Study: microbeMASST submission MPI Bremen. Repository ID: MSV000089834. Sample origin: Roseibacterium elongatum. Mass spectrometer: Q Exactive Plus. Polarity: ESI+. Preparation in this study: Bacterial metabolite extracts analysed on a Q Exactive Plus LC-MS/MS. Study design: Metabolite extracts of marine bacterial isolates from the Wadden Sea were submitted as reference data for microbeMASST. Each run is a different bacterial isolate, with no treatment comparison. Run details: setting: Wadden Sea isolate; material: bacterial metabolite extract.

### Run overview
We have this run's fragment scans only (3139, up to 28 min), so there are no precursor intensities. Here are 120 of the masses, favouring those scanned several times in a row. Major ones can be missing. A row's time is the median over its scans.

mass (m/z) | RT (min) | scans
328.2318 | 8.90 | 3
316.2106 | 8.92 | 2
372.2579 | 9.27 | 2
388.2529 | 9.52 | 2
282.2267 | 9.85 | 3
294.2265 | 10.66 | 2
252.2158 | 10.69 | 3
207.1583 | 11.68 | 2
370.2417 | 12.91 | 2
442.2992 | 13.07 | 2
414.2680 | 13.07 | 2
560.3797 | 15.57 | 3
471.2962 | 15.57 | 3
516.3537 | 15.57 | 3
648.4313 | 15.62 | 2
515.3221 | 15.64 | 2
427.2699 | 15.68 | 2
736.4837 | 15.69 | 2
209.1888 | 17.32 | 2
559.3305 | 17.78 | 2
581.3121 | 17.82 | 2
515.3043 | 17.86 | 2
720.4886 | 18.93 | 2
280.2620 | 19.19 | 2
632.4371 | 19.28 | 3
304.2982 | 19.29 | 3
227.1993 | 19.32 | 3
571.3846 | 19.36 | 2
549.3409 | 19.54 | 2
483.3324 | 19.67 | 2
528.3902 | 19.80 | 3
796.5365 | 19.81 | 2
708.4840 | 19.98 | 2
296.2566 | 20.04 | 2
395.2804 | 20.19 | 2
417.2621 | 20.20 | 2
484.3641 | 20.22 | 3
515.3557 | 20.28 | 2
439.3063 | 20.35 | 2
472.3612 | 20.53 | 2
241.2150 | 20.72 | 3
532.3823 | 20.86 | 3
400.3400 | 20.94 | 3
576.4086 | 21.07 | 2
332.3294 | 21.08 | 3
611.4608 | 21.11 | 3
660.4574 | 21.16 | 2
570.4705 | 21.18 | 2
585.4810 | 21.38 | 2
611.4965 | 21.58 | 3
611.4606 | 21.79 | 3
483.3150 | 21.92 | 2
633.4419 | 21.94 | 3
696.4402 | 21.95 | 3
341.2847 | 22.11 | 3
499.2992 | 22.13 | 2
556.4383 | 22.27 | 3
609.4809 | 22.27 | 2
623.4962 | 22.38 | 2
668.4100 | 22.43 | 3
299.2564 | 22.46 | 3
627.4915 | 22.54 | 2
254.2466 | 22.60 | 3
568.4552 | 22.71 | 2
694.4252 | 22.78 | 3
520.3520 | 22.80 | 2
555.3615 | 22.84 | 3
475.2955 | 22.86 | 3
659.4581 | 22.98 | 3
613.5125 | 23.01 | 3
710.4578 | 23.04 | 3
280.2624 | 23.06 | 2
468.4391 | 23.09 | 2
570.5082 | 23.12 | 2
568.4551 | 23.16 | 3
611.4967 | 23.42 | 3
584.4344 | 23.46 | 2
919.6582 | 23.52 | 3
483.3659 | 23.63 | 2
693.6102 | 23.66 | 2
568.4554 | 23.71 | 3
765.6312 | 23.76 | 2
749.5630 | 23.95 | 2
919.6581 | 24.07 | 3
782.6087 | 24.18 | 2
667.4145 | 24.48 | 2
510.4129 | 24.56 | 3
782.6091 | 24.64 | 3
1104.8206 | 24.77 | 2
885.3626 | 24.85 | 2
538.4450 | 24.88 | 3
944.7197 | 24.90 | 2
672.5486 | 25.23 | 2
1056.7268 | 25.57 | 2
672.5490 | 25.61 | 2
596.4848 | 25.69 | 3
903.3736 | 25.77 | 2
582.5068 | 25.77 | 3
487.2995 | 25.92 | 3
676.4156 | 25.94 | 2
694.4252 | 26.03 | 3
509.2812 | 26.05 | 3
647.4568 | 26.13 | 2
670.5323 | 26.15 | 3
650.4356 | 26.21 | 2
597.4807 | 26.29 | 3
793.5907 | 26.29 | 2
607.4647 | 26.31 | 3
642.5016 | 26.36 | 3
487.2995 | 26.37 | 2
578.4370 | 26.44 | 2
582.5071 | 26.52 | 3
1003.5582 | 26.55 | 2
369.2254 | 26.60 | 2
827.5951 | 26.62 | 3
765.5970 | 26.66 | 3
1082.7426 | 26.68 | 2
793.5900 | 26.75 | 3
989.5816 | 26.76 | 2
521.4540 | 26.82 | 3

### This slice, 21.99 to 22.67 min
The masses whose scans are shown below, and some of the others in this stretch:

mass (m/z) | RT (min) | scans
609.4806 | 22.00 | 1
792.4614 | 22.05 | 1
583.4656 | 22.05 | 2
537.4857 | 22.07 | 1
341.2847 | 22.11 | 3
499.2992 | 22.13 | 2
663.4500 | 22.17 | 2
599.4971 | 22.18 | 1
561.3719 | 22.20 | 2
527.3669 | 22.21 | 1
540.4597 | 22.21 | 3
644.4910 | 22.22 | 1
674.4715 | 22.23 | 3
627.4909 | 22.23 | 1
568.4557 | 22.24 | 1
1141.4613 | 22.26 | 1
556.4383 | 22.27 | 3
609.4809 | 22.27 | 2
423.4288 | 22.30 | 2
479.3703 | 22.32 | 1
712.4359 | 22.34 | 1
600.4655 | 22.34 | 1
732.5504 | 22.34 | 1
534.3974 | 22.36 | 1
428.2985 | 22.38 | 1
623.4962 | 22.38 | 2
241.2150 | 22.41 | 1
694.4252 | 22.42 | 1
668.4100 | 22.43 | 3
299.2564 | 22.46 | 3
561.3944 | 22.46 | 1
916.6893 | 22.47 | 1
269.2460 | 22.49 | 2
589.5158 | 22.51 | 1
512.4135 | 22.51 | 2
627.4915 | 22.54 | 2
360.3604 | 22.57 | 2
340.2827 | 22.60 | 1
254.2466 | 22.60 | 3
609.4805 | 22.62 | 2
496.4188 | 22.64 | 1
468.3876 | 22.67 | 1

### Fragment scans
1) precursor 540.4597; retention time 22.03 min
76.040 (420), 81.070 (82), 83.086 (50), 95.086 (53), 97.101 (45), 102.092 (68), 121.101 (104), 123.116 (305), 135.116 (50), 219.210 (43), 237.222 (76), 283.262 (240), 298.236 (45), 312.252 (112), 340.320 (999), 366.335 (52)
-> Ion formula probably C32H62NO5+. Estimated probability 0.51.
Assigned peaks:
340.320 C21H42NO2+
312.252 C18H34NO3+
298.236 C17H32NO3+
283.262 C18H35O2+
237.222 C16H29O+
219.210 C16H27+
135.116 C10H15+
121.101 C9H13+
97.101 C7H13+
95.086 C7H11+
83.086 C6H11+
81.070 C6H9+

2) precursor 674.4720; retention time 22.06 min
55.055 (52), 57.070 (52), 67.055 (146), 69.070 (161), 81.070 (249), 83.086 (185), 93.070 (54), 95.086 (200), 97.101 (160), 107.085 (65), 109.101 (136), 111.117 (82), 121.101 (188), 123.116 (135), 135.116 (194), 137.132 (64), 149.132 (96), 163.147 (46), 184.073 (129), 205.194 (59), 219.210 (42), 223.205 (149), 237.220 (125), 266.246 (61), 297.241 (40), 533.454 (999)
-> Composition C36H69NO8P+; not identified further. Estimated probability 0.98. Likely class: Glycerophospholipids.
Assigned peaks:
533.454 C34H61O4+
297.241 C18H33O3+
237.220 C16H29O+
223.205 C15H27O+
219.210 C16H27+
205.194 C15H25+
184.073 C5H15NO4P+
163.147 C12H19+
149.132 C11H17+
137.132 C10H17+
135.116 C10H15+
121.101 C9H13+
111.117 C8H15+
109.101 C8H13+
107.085 C8H11+
97.101 C7H13+
95.086 C7H11+
93.070 C7H9+
83.086 C6H11+
81.070 C6H9+
69.070 C5H9+
67.055 C5H7+
57.070 C4H9+
55.055 C4H7+

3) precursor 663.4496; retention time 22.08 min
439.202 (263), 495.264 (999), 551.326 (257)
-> C42H63O4P, seen as [M+H]+. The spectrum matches Tris(2,4-di-tert-butylphenyl)phosphate, CC(C)(C)c1ccc(OP(=O)(Oc2ccc(C(C)(C)C)cc2C(C)(C)C)Oc2ccc(C(C)(C)C)cc2C(C)(C)C)c(C(C)(C)C)c1 (MSI level 2). Isomers are not excluded. Class: Organic phosphoric acids and derivatives.
Assigned peaks:
551.326 C34H48O4P+
495.264 C30H40O4P+
439.202 C26H32O4P+

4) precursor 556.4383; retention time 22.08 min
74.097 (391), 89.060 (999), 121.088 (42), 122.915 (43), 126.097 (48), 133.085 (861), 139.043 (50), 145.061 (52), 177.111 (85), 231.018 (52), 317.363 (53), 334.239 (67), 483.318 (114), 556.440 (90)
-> Composition C28H62NO9+; not identified further. Estimated probability 1.00. Likely class: Organooxygen compounds.
Assigned peaks:
556.440 precursor
177.111 C8H17O4+
133.085 C6H13O3+
89.060 C4H9O2+

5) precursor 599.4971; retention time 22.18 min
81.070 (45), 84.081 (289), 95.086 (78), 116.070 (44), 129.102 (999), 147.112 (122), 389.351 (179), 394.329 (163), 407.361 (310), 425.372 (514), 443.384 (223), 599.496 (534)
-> Candidate ion formulas, none certain: C34H67N2O6+, score 0.56. Under C34H67N2O6+: fragment formulas: 443.384 C25H51N2O4+, 425.372 C25H49N2O3+, 407.361 C25H47N2O2+, 147.112 C6H15N2O2+, 129.102 C6H13N2O+, 116.070 C5H10NO2+, 95.086 C7H11+, 84.081 C5H10N+, 81.070 C6H9+.

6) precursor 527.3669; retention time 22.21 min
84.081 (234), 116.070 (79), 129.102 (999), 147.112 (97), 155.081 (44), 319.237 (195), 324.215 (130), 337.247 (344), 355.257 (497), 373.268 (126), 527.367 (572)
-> Ion formula probably C28H51N2O7+. Estimated probability 0.55.
Assigned peaks:
527.367 precursor
373.268 C19H37N2O5+
355.257 C19H35N2O4+
337.247 C19H33N2O3+
324.215 C18H30NO4+
319.237 C19H31N2O2+
155.081 C7H11N2O2+
147.112 C6H15N2O2+
129.102 C6H13N2O+
116.070 C5H10NO2+
84.081 C5H10N+

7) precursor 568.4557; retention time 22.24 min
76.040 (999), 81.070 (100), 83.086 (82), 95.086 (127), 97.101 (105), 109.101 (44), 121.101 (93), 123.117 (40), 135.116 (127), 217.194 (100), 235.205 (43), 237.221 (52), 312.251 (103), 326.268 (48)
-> Ion formula probably C33H62NO6+. Estimated probability 0.70.
Assigned peaks:
326.268 C19H36NO3+
237.221 C16H29O+
235.205 C16H27O+
217.194 C16H25+
135.116 C10H15+
121.101 C9H13+
109.101 C8H13+
97.101 C7H13+
95.086 C7H11+
83.086 C6H11+
81.070 C6H9+
76.040 C2H6NO2+

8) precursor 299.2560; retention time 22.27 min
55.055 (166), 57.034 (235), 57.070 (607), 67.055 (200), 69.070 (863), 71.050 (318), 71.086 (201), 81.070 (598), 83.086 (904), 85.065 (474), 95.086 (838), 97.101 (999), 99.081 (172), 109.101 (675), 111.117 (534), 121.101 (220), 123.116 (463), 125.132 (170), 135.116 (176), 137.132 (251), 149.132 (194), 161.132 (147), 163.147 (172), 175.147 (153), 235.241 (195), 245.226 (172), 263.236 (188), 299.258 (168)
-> Composition C18H35O3+; not identified further. Estimated probability 1.00.
Assigned peaks:
299.258 precursor
263.236 C18H31O+
245.226 C18H29+
235.241 C17H31+
163.147 C12H19+
161.132 C12H17+
149.132 C11H17+
137.132 C10H17+
135.116 C10H15+
125.132 C9H17+
121.101 C9H13+
111.117 C8H15+
109.101 C8H13+
99.081 C6H11O+
97.101 C7H13+
95.086 C7H11+
85.065 C5H9O+
83.086 C6H11+
81.070 C6H9+
71.086 C5H11+
71.050 C4H7O+
69.070 C5H9+
67.055 C5H7+
57.070 C4H9+
57.034 C3H5O+
55.055 C4H7+

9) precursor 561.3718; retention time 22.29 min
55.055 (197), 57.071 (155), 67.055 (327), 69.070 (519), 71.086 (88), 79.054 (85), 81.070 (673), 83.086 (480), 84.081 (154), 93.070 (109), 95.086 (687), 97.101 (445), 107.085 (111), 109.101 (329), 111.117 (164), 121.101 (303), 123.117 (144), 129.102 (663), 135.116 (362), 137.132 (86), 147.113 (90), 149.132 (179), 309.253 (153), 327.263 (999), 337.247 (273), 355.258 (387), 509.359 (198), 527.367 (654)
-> Fragments with one fitting formula: 149.132 C11H17+, 147.113 C6H15N2O2+, 137.132 C10H17+, 135.116 C10H15+, 129.102 C6H13N2O+, 121.101 C9H13+, 111.117 C8H15+, 109.101 C8H13+, 107.085 C8H11+, 97.101 C7H13+, 95.086 C7H11+, 93.070 C7H9+, 84.081 C5H10N+, 83.086 C6H11+, 81.070 C6H9+, 79.054 C6H7+, 71.086 C5H11+, 69.070 C5H9+, 67.055 C5H7+. Commonly read as 84.081 (lysine or pipecolate immonium), though other structures fit. Candidate ion formulas, none certain: C28H53N2O9+, score 0.42.

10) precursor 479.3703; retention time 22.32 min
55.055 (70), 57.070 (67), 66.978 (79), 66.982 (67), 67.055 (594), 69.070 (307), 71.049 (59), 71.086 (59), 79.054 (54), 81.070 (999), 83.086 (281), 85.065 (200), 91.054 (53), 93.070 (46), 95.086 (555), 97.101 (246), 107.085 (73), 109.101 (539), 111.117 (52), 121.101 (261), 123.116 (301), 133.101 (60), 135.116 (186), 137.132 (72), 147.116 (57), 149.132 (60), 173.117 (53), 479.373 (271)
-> Composition C29H51O5+; not identified further. Estimated probability 0.97.
Assigned peaks:
479.373 precursor
173.117 C9H17O3+
149.132 C11H17+
147.116 C11H15+
137.132 C10H17+
135.116 C10H15+
133.101 C10H13+
121.101 C9H13+
111.117 C8H15+
109.101 C8H13+
107.085 C8H11+
97.101 C7H13+
95.086 C7H11+
93.070 C7H9+
91.054 C7H7+
85.065 C5H9O+
83.086 C6H11+
81.070 C6H9+
79.054 C6H7+
71.086 C5H11+
71.049 C4H7O+
69.070 C5H9+
67.055 C5H7+
57.070 C4H9+
55.055 C4H7+

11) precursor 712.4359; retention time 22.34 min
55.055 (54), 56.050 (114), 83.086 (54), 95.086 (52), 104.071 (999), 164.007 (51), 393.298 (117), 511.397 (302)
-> Fragments with one fitting formula: 104.071 C4H10NO2+, 95.086 C7H11+, 83.086 C6H11+, 56.050 C3H6N+, 55.055 C4H7+. Candidate ion formulas, none certain: C39H63NNaO9+, score 0.16.

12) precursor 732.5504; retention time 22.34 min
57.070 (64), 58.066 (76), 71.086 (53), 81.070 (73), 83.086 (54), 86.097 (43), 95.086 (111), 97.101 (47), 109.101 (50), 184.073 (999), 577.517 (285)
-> PC 32:1, C40H78NO8P, [M+H]+; phosphatidylcholine by its class-specific fragments. Sum composition; the individual chains are not resolved.
Assigned peaks:
577.517 C37H69O4+
184.073 C5H15NO4P+
109.101 C8H13+
97.101 C7H13+
95.086 C7H11+
86.097 C5H12N+
83.086 C6H11+
81.070 C6H9+
71.086 C5H11+
58.066 C3H8N+
57.070 C4H9+

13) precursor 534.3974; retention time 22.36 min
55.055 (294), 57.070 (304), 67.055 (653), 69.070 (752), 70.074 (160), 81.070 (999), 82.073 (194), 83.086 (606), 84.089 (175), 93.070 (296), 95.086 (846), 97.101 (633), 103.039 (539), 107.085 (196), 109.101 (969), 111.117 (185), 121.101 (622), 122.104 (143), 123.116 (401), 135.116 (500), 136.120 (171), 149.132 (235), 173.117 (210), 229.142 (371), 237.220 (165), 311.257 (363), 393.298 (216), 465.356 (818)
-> Ion formula probably C28H56NO8+.
Assigned peaks:
311.257 C19H35O3+
237.220 C16H29O+
173.117 C9H17O3+
149.132 C11H17+
135.116 C10H15+
121.101 C9H13+
111.117 C8H15+
109.101 C8H13+
107.085 C8H11+
103.039 C4H7O3+
97.101 C7H13+
95.086 C7H11+
93.070 C7H9+
83.086 C6H11+
81.070 C6H9+
69.070 C5H9+
67.055 C5H7+
57.070 C4H9+
55.055 C4H7+

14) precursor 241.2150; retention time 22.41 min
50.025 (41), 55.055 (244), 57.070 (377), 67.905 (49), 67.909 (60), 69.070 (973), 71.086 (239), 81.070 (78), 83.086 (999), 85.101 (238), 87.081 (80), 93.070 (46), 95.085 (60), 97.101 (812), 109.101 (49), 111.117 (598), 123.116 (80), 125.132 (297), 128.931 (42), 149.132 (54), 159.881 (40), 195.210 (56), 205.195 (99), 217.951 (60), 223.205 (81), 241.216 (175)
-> Composition C15H29O2+; not identified further. Estimated probability 1.00.
Assigned peaks:
241.216 precursor
223.205 C15H27O+
205.195 C15H25+
195.210 C14H27+
125.132 C9H17+
111.117 C8H15+
109.101 C8H13+
97.101 C7H13+
95.085 C7H11+
93.070 C7H9+
87.081 C5H11O+
85.101 C6H13+
83.086 C6H11+
81.070 C6H9+
71.086 C5H11+
69.070 C5H9+
57.070 C4H9+
55.055 C4H7+

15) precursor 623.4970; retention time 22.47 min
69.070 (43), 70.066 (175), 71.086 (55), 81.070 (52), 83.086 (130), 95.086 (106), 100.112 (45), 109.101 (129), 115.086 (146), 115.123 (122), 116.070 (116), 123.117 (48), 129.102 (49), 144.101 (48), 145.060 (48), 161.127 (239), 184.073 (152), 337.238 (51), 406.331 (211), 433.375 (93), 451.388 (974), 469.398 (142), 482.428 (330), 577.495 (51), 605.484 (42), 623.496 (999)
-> Ion formula probably C36H67N2O6+. Estimated probability 0.69.
Assigned peaks:
623.496 precursor
577.495 C35H65N2O4+
469.398 C27H53N2O4+
451.388 C27H51N2O3+
406.331 C25H44NO3+
337.238 C20H33O4+
161.127 C7H17N2O2+
145.060 C5H9N2O3+
144.101 C7H14NO2+
129.102 C6H13N2O+
116.070 C5H10NO2+
115.123 C6H15N2+
115.086 C5H11N2O+
109.101 C8H13+
100.112 C6H14N+
95.086 C7H11+
83.086 C6H11+
81.070 C6H9+
71.086 C5H11+
70.066 C4H8N+
69.070 C5H9+

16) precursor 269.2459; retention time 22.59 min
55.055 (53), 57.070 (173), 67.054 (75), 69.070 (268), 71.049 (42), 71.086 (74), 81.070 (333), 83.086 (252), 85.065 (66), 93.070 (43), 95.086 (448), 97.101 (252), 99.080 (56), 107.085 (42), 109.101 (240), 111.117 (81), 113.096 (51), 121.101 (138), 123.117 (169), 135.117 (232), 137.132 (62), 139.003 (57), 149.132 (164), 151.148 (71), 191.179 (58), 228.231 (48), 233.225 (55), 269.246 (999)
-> Composition C17H33O2+; not identified further. Estimated probability 1.00.
Assigned peaks:
269.246 precursor
191.179 C14H23+
151.148 C11H19+
137.132 C10H17+
135.117 C10H15+
121.101 C9H13+
113.096 C7H13O+
111.117 C8H15+
109.101 C8H13+
107.085 C8H11+
99.080 C6H11O+
97.101 C7H13+
95.086 C7H11+
93.070 C7H9+
85.065 C5H9O+
83.086 C6H11+
81.070 C6H9+
71.086 C5H11+
71.049 C4H7O+
69.070 C5H9+
67.054 C5H7+
57.070 C4H9+
55.055 C4H7+

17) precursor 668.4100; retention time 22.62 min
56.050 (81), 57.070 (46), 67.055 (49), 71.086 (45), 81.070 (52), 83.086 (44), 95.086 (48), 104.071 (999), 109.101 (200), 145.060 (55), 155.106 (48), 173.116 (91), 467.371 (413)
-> Candidate ion formulas, none certain: C32H63NO11P+, score 0.71. Under C32H63NO11P+: fragment formulas: 467.371 C28H51O5+, 173.116 C9H17O3+, 155.106 C9H15O2+, 109.101 C8H13+, 104.071 C4H10NO2+, 95.086 C7H11+, 83.086 C6H11+, 81.070 C6H9+, 71.086 C5H11+, 67.055 C5H7+, 57.070 C4H9+, 56.050 C3H6N+.

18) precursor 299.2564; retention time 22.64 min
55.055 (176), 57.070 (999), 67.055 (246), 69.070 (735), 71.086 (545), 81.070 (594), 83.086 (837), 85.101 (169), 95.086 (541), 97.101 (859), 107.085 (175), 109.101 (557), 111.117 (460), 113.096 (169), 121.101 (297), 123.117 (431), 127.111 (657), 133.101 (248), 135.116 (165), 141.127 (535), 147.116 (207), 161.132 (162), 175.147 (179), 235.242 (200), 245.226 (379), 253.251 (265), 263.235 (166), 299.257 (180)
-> Composition C18H35O3+; not identified further. Estimated probability 1.00.
Assigned peaks:
299.257 precursor
253.251 C17H33O+
245.226 C18H29+
235.242 C17H31+
161.132 C12H17+
147.116 C11H15+
141.127 C9H17O+
135.116 C10H15+
133.101 C10H13+
127.111 C8H15O+
121.101 C9H13+
113.096 C7H13O+
111.117 C8H15+
109.101 C8H13+
107.085 C8H11+
97.101 C7H13+
95.086 C7H11+
85.101 C6H13+
83.086 C6H11+
81.070 C6H9+
71.086 C5H11+
69.070 C5H9+
67.055 C5H7+
57.070 C4H9+
55.055 C4H7+

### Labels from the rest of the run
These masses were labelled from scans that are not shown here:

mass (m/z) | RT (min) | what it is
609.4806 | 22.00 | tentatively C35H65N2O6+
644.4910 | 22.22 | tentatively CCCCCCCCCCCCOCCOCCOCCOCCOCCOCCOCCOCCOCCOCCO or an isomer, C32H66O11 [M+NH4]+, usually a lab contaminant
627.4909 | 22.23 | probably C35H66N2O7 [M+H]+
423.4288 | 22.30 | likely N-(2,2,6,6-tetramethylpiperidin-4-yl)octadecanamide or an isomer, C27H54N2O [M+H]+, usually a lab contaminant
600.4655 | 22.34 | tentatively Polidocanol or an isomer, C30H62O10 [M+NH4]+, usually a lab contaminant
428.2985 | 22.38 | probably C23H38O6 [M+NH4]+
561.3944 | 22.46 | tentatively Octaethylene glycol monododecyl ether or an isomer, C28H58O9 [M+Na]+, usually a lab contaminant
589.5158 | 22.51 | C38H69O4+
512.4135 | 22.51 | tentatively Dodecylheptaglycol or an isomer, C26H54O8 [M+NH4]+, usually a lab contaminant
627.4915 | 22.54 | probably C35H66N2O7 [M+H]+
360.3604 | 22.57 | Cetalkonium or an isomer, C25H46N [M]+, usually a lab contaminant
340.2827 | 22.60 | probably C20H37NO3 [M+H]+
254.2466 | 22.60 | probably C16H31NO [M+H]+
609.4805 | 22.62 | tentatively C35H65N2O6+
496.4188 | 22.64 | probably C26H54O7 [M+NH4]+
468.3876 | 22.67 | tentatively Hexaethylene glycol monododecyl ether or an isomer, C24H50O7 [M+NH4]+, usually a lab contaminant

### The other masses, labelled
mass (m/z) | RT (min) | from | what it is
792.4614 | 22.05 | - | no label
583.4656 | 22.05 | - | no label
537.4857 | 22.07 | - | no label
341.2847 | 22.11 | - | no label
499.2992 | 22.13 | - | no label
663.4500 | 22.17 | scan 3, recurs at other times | putatively Tris(2,4-di-tert-butylphenyl)phosphate, C42H63O4P [M+H]+, usually a lab contaminant (perhaps background, or a peak's tail)
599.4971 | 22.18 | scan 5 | no label
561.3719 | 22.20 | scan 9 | no label
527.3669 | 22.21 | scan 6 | tentatively C28H51N2O7+
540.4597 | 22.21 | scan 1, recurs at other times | tentatively C32H62NO5+ (perhaps background, or a peak's tail)
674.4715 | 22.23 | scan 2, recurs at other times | C36H69NO8P+ (perhaps background, or a peak's tail)
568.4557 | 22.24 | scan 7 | tentatively C33H62NO6+
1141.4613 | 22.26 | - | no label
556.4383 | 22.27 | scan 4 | C28H62NO9+, in a PEG-type series, so probably a contaminant
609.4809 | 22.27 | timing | probably [M+H-H2O]+ of the molecule that gives 627.4909 (C35H66N2O7)
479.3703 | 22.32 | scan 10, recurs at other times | C29H51O5+ (perhaps background, or a peak's tail)
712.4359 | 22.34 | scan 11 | no label
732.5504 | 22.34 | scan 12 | PC 32:1, C40H78NO8P [M+H]+
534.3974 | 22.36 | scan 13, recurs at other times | tentatively C28H56NO8+ (perhaps background, or a peak's tail)
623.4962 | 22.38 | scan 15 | tentatively C36H67N2O6+
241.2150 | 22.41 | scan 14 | C15H29O2+
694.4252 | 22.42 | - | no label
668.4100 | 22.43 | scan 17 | no label
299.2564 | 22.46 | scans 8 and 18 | C18H35O3+
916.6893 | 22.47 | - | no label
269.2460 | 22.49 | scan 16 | C17H33O2+

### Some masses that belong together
- At 22.23 min, 2 masses probably come from one molecule, C35H66N2O7: 627.4909 [M+H]+ and 609.4809 [M+H-H2O]+.